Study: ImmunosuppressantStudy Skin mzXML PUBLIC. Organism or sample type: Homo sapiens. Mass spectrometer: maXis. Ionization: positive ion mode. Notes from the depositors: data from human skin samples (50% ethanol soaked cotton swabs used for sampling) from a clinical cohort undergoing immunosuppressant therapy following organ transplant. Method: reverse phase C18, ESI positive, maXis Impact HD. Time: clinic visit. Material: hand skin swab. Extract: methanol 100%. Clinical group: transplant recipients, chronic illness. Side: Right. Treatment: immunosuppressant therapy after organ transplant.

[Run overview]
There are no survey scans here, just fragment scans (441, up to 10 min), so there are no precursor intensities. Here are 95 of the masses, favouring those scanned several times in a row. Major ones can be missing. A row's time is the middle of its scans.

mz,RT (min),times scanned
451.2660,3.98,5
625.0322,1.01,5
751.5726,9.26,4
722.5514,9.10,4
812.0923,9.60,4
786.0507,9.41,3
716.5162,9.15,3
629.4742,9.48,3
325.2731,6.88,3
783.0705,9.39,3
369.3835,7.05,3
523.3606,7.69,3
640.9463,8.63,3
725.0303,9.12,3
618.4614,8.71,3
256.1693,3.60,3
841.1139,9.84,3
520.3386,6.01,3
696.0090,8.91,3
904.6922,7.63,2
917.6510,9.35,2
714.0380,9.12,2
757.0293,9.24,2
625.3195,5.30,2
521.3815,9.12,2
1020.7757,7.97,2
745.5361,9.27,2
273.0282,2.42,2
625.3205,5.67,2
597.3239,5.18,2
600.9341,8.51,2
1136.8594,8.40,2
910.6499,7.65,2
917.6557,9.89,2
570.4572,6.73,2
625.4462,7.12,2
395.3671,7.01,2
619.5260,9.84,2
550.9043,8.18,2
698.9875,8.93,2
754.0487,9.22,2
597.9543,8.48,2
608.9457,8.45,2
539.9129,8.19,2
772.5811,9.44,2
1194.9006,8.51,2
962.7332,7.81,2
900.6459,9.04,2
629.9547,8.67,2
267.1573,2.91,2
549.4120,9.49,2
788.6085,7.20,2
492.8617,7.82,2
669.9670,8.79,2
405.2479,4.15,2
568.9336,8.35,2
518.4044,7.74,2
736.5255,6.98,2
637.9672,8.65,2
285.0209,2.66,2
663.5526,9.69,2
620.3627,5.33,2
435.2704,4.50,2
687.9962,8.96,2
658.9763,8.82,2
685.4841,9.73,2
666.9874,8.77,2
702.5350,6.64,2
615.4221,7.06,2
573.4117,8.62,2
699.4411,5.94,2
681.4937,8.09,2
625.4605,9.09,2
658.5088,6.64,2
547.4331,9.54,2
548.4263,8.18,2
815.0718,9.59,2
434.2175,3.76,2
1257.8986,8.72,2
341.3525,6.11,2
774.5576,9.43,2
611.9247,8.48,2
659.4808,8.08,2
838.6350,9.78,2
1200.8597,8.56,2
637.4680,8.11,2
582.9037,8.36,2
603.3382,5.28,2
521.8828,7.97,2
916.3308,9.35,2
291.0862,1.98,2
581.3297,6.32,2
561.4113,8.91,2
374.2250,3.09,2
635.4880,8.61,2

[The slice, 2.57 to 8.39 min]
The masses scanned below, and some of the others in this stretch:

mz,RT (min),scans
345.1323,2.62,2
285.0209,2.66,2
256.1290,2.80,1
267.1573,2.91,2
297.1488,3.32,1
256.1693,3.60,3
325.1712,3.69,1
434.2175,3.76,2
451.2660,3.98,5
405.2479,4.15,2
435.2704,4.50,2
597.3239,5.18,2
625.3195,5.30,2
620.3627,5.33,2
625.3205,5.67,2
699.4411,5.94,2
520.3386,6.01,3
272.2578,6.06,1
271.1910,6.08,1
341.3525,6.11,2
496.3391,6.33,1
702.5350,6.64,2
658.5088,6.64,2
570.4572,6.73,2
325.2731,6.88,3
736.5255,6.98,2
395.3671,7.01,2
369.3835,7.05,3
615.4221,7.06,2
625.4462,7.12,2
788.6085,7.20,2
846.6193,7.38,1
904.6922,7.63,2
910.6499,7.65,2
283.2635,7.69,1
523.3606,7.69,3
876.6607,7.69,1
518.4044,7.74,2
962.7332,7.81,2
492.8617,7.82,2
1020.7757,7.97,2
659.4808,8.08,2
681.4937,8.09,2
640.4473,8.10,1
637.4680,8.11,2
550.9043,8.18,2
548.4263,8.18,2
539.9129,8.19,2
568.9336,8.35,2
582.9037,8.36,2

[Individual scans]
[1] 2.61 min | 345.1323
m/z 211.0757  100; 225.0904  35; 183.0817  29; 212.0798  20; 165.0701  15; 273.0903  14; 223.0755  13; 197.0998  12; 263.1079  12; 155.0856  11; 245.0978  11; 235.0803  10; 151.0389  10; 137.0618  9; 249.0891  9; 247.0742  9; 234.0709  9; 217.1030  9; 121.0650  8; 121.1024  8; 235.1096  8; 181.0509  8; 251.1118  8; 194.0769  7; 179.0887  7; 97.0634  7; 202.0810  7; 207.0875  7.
Likely formula C19H20O6 ([M+H]+, ion C19H21O6+). Estimated probability 0.92.
Possible structures for C19H20O6 [M+H]+ (probability):
  carpinontriol B, O=C1CCc2ccc(O)c(c2)-c2cc(ccc2O)CC(O)C(O)C1O, p=0.14
  Carpinontriol A, O=C1CC(O)C(O)Cc2ccc(O)c(c2)-c2cc(ccc2O)CC1O, p=0.11
  O=C1CC(O)Cc2ccc(O)c(c2)-c2cc(ccc2O)CC(O)C1O, p=0.05
  something else, p=0.70
Annotated peaks:
  121.0650: C8H9O+
  151.0389: C8H7O3+ (C11H14O3 lost)
  155.0856: C12H11+ (C7H10O6 lost)
  165.0701: C13H9+ (C6H12O6 lost)
  183.0817: C13H11O+ (C6H10O5 lost)
  207.0875: C8H15O6+ (C11H6 lost)
  211.0757: C14H11O2+ (C5H10O4 lost)
  223.0755: C15H11O2+ (C4H10O4 lost)
  225.0904: C15H13O2+ (C4H8O4 lost)
  247.0742: C17H11O2+
  263.1079: C18H15O2+
  273.0903: C19H13O2+

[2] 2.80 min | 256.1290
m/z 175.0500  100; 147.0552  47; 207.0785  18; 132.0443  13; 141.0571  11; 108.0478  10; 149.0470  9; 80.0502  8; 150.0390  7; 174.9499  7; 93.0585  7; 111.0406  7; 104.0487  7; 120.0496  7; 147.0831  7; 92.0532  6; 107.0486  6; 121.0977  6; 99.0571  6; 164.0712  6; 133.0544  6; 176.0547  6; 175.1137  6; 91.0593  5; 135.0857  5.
[M+NH4]+ of C11H14N2O4. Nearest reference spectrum Obtucarbamate A, COC(=O)Nc1ccc(C)c(NC(=O)OC)c1; the fit is partial, so an isomer is as likely. Class: Benzenoids > Benzene and substituted derivatives.
Annotated peaks:
  104.0487: C7H6N+ (C4H12N2O4 lost)
  132.0443: C8H6NO+
  147.0552: C8H7N2O+
  164.0712: C9H10NO2+ (C2H8N2O2 lost)
  175.0500: C9H7N2O2+

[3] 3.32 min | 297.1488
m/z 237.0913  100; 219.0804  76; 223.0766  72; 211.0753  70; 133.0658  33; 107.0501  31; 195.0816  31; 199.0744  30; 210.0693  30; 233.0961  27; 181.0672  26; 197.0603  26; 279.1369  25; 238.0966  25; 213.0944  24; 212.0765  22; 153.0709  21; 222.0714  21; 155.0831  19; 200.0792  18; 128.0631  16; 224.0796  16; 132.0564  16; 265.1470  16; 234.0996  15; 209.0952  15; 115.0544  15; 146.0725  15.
Composition C19H21O3+; not identified further. Estimated probability 1.00.
Annotated peaks:
  107.0501: C7H7O+ (C12H14O2 lost)
  115.0544: C9H7+ (C10H14O3 lost)
  128.0631: C10H8+•
  132.0564: C9H8O+•
  133.0658: C9H9O+ (C10H12O2 lost)
  146.0725: C10H10O+•
  153.0709: C12H9+ (C7H12O3 lost)
  195.0816: C14H11O+ (C5H10O2 lost)
  197.0603: C13H9O2+ (C6H12O lost)
  199.0744: C13H11O2+ (C6H10O lost)
  209.0952: C15H13O+ (C4H8O2 lost)
  211.0753: C14H11O2+ (C5H10O lost)
  219.0804: C16H11O+
  223.0766: C15H11O2+ (C4H10O lost)
  233.0961: C17H13O+
  237.0913: C16H13O2+ (C3H8O lost)
  279.1369: C19H19O2+ (H2O lost)

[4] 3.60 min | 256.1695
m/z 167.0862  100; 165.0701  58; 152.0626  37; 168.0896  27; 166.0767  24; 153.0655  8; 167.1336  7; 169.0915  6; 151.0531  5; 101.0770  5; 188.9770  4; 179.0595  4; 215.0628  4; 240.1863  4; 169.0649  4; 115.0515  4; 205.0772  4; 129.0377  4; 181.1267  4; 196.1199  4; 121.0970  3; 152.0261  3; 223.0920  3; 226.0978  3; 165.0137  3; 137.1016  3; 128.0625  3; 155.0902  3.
Formula candidates: C17H22NO+ 0.42. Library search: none.

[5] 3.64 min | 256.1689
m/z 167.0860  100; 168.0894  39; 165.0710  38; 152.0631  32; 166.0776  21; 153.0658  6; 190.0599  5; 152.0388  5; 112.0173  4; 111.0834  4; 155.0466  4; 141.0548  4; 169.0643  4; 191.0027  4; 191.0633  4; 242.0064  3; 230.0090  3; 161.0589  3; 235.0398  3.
Composition C17H22NO+; not identified further. Estimated probability 1.00. Class: Benzene and substituted derivatives.
Annotated peaks:
  152.0631: C12H8+•
  166.0776: C13H10+•
  167.0860: C13H11+ (C4H11NO lost)

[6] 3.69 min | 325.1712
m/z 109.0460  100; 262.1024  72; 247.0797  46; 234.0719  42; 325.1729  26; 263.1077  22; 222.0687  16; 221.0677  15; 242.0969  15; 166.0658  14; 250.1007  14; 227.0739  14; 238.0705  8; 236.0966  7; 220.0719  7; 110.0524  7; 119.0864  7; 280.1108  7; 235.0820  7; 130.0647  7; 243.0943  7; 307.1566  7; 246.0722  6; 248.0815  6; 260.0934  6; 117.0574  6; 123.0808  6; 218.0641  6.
By mass alone: 130.0647 C9H8N+, 123.0808 C8H11O+, 119.0864 C9H11+. No confident formula. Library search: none.

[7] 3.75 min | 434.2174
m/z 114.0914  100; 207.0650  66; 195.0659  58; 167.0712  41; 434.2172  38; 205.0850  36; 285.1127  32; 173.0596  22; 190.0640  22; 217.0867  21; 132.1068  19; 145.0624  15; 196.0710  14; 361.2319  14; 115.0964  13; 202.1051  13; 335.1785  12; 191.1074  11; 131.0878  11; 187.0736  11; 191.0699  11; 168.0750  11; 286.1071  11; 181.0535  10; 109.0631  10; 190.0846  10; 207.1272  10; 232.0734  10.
[M+H]+ of C23H31NO7; best candidate, uncertain: mycophenolate mofetil, COc1c(C)c2c(c(O)c1CC=C(C)CCC(=O)OCCN1CCOCC1)C(=O)OC2. Estimated probability 0.60. Class: Isocoumarans.
Possible structures for C23H31NO7 [M+H]+ (probability):
  mycophenolate mofetil, COc1c(C)c2c(c(O)c1CC=C(C)CCC(=O)OCCN1CCOCC1)C(=O)OC2, p=0.60
  COc1c(C)c2c(c3c1CCC(C)(CCC(=O)OCCN1CCOCC1)O3)C(=O)OC2, p=0.05
  CCC(C)C(NC(=O)CCC(C)=CCc1c(O)c2c(c(C)c1OC)COC2=O)C(=O)O, p=0.04
  COc1c(C)c2c(c(O)c1CC=C(C)CCC(=O)OC(C)N1CCOCC1)C(=O)OC2, p=0.03
  something else, p=0.28
Annotated peaks:
  114.0914: C6H12NO+
  167.0712: C9H11O3+
  173.0596: C11H9O2+
  181.0535: C12H7NO+•
  190.0640: C14H8N+
  191.1074: C12H15O2+
  195.0659: C10H11O4+
  205.0850: C12H13O3+
  207.0650: C11H11O4+
  217.0867: C13H13O3+
  285.1127: C17H17O4+ (C6H15NO3 lost)
  286.1071: C16H16NO4+ (C7H16O3 lost)
  434.2172: C23H32NO7+ precursor

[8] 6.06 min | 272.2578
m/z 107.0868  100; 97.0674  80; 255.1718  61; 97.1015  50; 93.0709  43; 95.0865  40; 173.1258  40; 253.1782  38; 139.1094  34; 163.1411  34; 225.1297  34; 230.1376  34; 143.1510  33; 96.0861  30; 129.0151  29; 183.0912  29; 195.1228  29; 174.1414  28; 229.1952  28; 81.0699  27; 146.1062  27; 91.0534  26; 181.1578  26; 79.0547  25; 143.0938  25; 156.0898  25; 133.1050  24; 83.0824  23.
Best ion formula, uncertain: C16H34NO2+.

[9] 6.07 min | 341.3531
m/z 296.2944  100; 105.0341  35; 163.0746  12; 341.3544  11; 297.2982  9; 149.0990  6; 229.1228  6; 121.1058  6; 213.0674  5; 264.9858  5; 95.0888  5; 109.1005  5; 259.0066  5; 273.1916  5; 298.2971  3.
Likely formula C21H44N2O ([M+H]+, ion C21H45N2O+). Estimated probability 0.93. Class: Fatty Acyls.
Possible structures for C21H44N2O [M+H]+ (probability):
  N-[3-(dimethylamino)propyl]hexadecanamide, CCCCCCCCCCCCCCCC(=O)NCCCN(C)C, p=0.45
  N-[2-(dimethylamino)ethyl]heptadecanamide, CCCCCCCCCCCCCCCCC(=O)NCCN(C)C, p=0.05
  something else, p=0.50
Annotated peaks:
  109.1005: C8H13+
  296.2944: C19H38NO+ (C2H7N lost)
  341.3544: C21H45N2O+ precursor

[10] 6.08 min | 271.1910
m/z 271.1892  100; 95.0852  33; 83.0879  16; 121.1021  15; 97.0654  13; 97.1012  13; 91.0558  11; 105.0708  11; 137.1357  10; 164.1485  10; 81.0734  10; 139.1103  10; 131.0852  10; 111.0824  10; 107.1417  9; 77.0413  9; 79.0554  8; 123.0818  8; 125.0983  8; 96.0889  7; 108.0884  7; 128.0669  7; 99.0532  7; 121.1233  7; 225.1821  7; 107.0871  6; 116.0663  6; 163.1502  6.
Composition C15H27O4+; not identified further.

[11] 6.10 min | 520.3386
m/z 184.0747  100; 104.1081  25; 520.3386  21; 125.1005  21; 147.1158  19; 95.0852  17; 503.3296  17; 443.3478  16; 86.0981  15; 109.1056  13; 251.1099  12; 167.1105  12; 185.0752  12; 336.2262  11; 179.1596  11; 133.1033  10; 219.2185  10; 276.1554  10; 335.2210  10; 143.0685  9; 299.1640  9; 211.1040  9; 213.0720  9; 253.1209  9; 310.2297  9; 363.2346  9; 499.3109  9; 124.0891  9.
Fragments are those of a lysophosphatidylcholine. Mass fits LPC 18:2, C26H50NO7P, as [M+H]+. Double-bond position and branching are not determined.
Annotated peaks:
  95.0852: C7H11+
  104.1081: C5H14NO+
  184.0747: C12H10NO+
  520.3386: C26H51NO7P+ precursor

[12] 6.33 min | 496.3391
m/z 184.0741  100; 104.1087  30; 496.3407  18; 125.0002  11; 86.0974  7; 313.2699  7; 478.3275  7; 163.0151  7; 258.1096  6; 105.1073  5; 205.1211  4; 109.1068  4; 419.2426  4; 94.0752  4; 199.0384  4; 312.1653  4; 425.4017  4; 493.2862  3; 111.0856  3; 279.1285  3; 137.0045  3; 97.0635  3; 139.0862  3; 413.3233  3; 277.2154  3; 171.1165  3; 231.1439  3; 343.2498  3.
Composition C24H51NO7P+; not identified further. Estimated probability 1.00. Class: Glycerophospholipids.
Annotated peaks:
  86.0974: C5H12N+
  125.0002: C2H6O4P+
  163.0151: C5H8O4P+
  184.0741: C5H15NO4P+
  205.1211: C13H17O2+
  258.1096: C8H21NO6P+
  478.3275: C24H49NO6P+ (H2O lost)
  496.3407: C24H51NO7P+ precursor

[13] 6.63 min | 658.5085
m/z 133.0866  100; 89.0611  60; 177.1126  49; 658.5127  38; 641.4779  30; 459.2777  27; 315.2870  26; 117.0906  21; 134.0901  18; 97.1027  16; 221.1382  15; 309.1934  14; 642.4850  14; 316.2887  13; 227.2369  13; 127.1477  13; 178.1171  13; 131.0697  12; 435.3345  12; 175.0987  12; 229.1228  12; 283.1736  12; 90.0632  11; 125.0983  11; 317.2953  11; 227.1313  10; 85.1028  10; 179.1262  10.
Likely formula C33H68O11 ([M+NH4]+, ion C33H72NO11+). Estimated probability 0.98. Class: Organooxygen compounds.
Possible structures for C33H68O11 [M+NH4]+ (probability):
  C13-Alcohol-10-ethoxylate, CCCCCCCCCCCCCOCCOCCOCCOCCOCCOCCOCCOCCOCCOCCO, p=0.45
  CC(C)CCCCCCCCCCOCCOCCOCCOCCOCCOCCOCCOCCOCCOCCO, p=0.08
  something else, p=0.47
Annotated peaks:
  117.0906: C6H13O2+
  127.1477: C9H19+
  131.0697: C6H11O3+
  133.0866: C6H13O3+
  175.0987: C11H13NO+•
  177.1126: C8H17O4+
  221.1382: C10H21O5+
  227.1313: C15H17NO+•
  227.2369: C15H31O+
  229.1228: C15H17O2+
  283.1736: C12H27O7+
  309.1934: C17H27NO4+•
  459.2777: C20H43O11+ (C13H29N lost)
  658.5127: C33H72NO11+ precursor

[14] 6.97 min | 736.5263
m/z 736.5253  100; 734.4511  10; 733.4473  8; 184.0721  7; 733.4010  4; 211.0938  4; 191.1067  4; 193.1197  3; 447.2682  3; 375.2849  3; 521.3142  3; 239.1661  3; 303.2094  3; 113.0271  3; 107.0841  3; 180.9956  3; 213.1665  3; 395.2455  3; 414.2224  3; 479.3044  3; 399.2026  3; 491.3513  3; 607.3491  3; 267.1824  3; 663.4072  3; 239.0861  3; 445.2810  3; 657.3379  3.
[M+H]+ of PC O-34:6, C42H74NO7P (rule-based lipid annotation).
Annotated peaks:
  191.1067: C12H15O2+
  239.0861: C19H11+
  267.1824: C15H25NO3+•
  447.2682: C26H40O4P+
  491.3513: C26H52O6P+
  736.5253: C42H75NO7P+ precursor

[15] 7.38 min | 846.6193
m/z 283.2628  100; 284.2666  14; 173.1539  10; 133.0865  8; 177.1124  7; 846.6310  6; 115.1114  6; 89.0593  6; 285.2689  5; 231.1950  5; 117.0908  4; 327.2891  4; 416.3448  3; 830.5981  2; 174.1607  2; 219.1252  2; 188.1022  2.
Likely CCCCCCCCCCCCCCCC(=O)OCCOCCOCCOCCOCCOCCOCCOCCOCCOCCOCCOCCOCCO or a close isomer (C42H84O15, [M+NH4]+). Estimated probability 0.70.
Annotated peaks:
  89.0593: C4H9O2+
  115.1114: C7H15O+
  117.0908: C6H13O2+
  133.0865: C6H13O3+
  173.1539: C10H21O2+
  177.1124: C8H17O4+
  231.1950: C13H27O3+
  283.2628: C18H35O2+

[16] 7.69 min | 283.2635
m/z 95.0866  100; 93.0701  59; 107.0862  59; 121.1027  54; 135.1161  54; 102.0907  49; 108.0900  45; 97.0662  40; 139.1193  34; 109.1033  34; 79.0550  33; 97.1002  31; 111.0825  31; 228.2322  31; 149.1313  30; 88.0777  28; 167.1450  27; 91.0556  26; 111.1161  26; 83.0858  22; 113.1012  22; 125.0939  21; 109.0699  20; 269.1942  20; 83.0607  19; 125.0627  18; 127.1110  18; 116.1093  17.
Composition C18H35O2+; not identified further. Some main peaks are unassigned, so the spectrum may be mixed.

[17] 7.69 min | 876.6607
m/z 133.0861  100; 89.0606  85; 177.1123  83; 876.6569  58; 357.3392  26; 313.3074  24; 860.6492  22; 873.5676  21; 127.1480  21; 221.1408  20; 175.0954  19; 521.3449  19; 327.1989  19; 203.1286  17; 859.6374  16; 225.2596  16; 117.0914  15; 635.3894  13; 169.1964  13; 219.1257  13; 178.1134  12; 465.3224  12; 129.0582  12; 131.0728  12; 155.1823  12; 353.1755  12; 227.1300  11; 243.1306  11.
Composition C44H94NO15+; not identified further. Estimated probability 0.93.
Annotated peaks:
  89.0606: C4H9O2+
  117.0914: C6H13O2+
  127.1480: C9H19+
  133.0861: C6H13O3+
  177.1123: C8H17O4+
  203.1286: C10H19O4+
  219.1257: C13H17NO2+•
  221.1408: C13H19NO2+•
  227.1300: C15H17NO+•
  327.1989: C24H25N+•
  353.1755: C22H25O4+
  357.3392: C25H43N+•
  465.3224: C27H45O6+
  859.6374: C44H91O15+ (NH3 lost)
  876.6569: C44H94NO15+ precursor

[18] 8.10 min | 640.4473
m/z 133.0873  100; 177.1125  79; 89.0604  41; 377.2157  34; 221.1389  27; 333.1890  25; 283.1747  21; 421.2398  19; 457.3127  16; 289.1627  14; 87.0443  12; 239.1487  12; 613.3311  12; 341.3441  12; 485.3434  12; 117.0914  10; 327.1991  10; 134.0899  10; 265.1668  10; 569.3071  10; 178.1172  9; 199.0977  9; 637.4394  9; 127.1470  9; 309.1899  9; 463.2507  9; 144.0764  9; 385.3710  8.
By mass alone: 144.0764 C5H10N3O2+, 117.0914 C6H13O2+, 89.0604 C4H9O2+, 87.0443 C4H7O2+. Commonly read as 89.0604 (polyethylene glycol unit), though other structures fit. No confident formula. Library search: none.

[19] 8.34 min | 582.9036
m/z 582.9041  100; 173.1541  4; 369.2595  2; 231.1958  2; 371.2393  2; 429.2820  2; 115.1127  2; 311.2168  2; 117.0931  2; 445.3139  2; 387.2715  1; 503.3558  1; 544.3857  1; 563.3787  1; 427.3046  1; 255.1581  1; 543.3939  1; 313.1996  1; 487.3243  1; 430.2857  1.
By mass alone: 173.1541 C10H21O2+, 115.1127 C7H15O+. No confident formula. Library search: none.

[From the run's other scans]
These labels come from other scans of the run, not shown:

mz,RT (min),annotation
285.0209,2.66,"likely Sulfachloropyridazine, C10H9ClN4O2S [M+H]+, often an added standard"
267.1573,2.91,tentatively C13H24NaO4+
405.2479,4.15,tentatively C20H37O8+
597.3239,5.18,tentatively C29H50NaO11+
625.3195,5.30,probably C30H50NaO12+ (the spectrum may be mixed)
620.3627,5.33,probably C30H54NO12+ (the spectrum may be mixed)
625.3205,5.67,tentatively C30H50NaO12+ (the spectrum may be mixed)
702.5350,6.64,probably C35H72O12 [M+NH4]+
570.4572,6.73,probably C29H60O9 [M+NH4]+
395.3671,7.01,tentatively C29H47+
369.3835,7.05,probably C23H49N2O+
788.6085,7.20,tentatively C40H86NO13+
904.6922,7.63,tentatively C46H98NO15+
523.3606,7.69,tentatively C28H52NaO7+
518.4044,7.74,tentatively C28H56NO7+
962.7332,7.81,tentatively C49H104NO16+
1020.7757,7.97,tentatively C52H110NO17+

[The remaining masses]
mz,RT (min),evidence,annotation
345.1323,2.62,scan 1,probably C19H20O6 [M+H]+
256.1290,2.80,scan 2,"tentatively Obtucarbamate A or an isomer, C11H14N2O4 [M+NH4]+"
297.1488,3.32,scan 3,C19H21O3+
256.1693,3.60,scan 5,C17H22NO+
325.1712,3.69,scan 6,not assigned
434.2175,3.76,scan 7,"tentatively mycophenolate mofetil, C23H31NO7 [M+H]+"
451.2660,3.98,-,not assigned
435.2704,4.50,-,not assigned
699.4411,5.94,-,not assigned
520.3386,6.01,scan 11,"LPC 18:2, C26H50NO7P [M+H]+"
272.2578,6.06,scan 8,tentatively C16H34NO2+
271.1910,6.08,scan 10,probably C15H27O4+
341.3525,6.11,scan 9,probably C21H44N2O [M+H]+
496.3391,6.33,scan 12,C24H51NO7P+
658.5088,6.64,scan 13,probably C33H68O11 [M+NH4]+
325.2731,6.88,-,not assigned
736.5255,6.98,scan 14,"PC O-34:6, C42H74NO7P [M+H]+"
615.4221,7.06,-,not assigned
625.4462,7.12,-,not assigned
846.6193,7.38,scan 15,"likely CCCCCCCCCCCCCCCC(=O)OCCOCCOCCOCCOCCOCCOCCOCCOCCOCCOCCOCCOCCO or an isomer, C42H84O15 [M+NH4]+, usually a lab contaminant"
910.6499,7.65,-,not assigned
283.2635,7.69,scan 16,probably C18H35O2+ (the spectrum may be mixed)
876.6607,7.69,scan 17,C44H94NO15+
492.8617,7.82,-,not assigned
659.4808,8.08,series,"probably an ethoxylated polymer, one of a series 44.026 Da apart in neutral mass"
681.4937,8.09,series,"probably an ethoxylated polymer, one of a series 44.026 Da apart in neutral mass"
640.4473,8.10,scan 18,not assigned
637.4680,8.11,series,"probably an ethoxylated polymer, one of a series 44.026 Da apart in neutral mass"
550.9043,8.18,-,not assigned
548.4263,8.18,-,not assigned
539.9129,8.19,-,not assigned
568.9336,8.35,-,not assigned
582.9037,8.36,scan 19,not assigned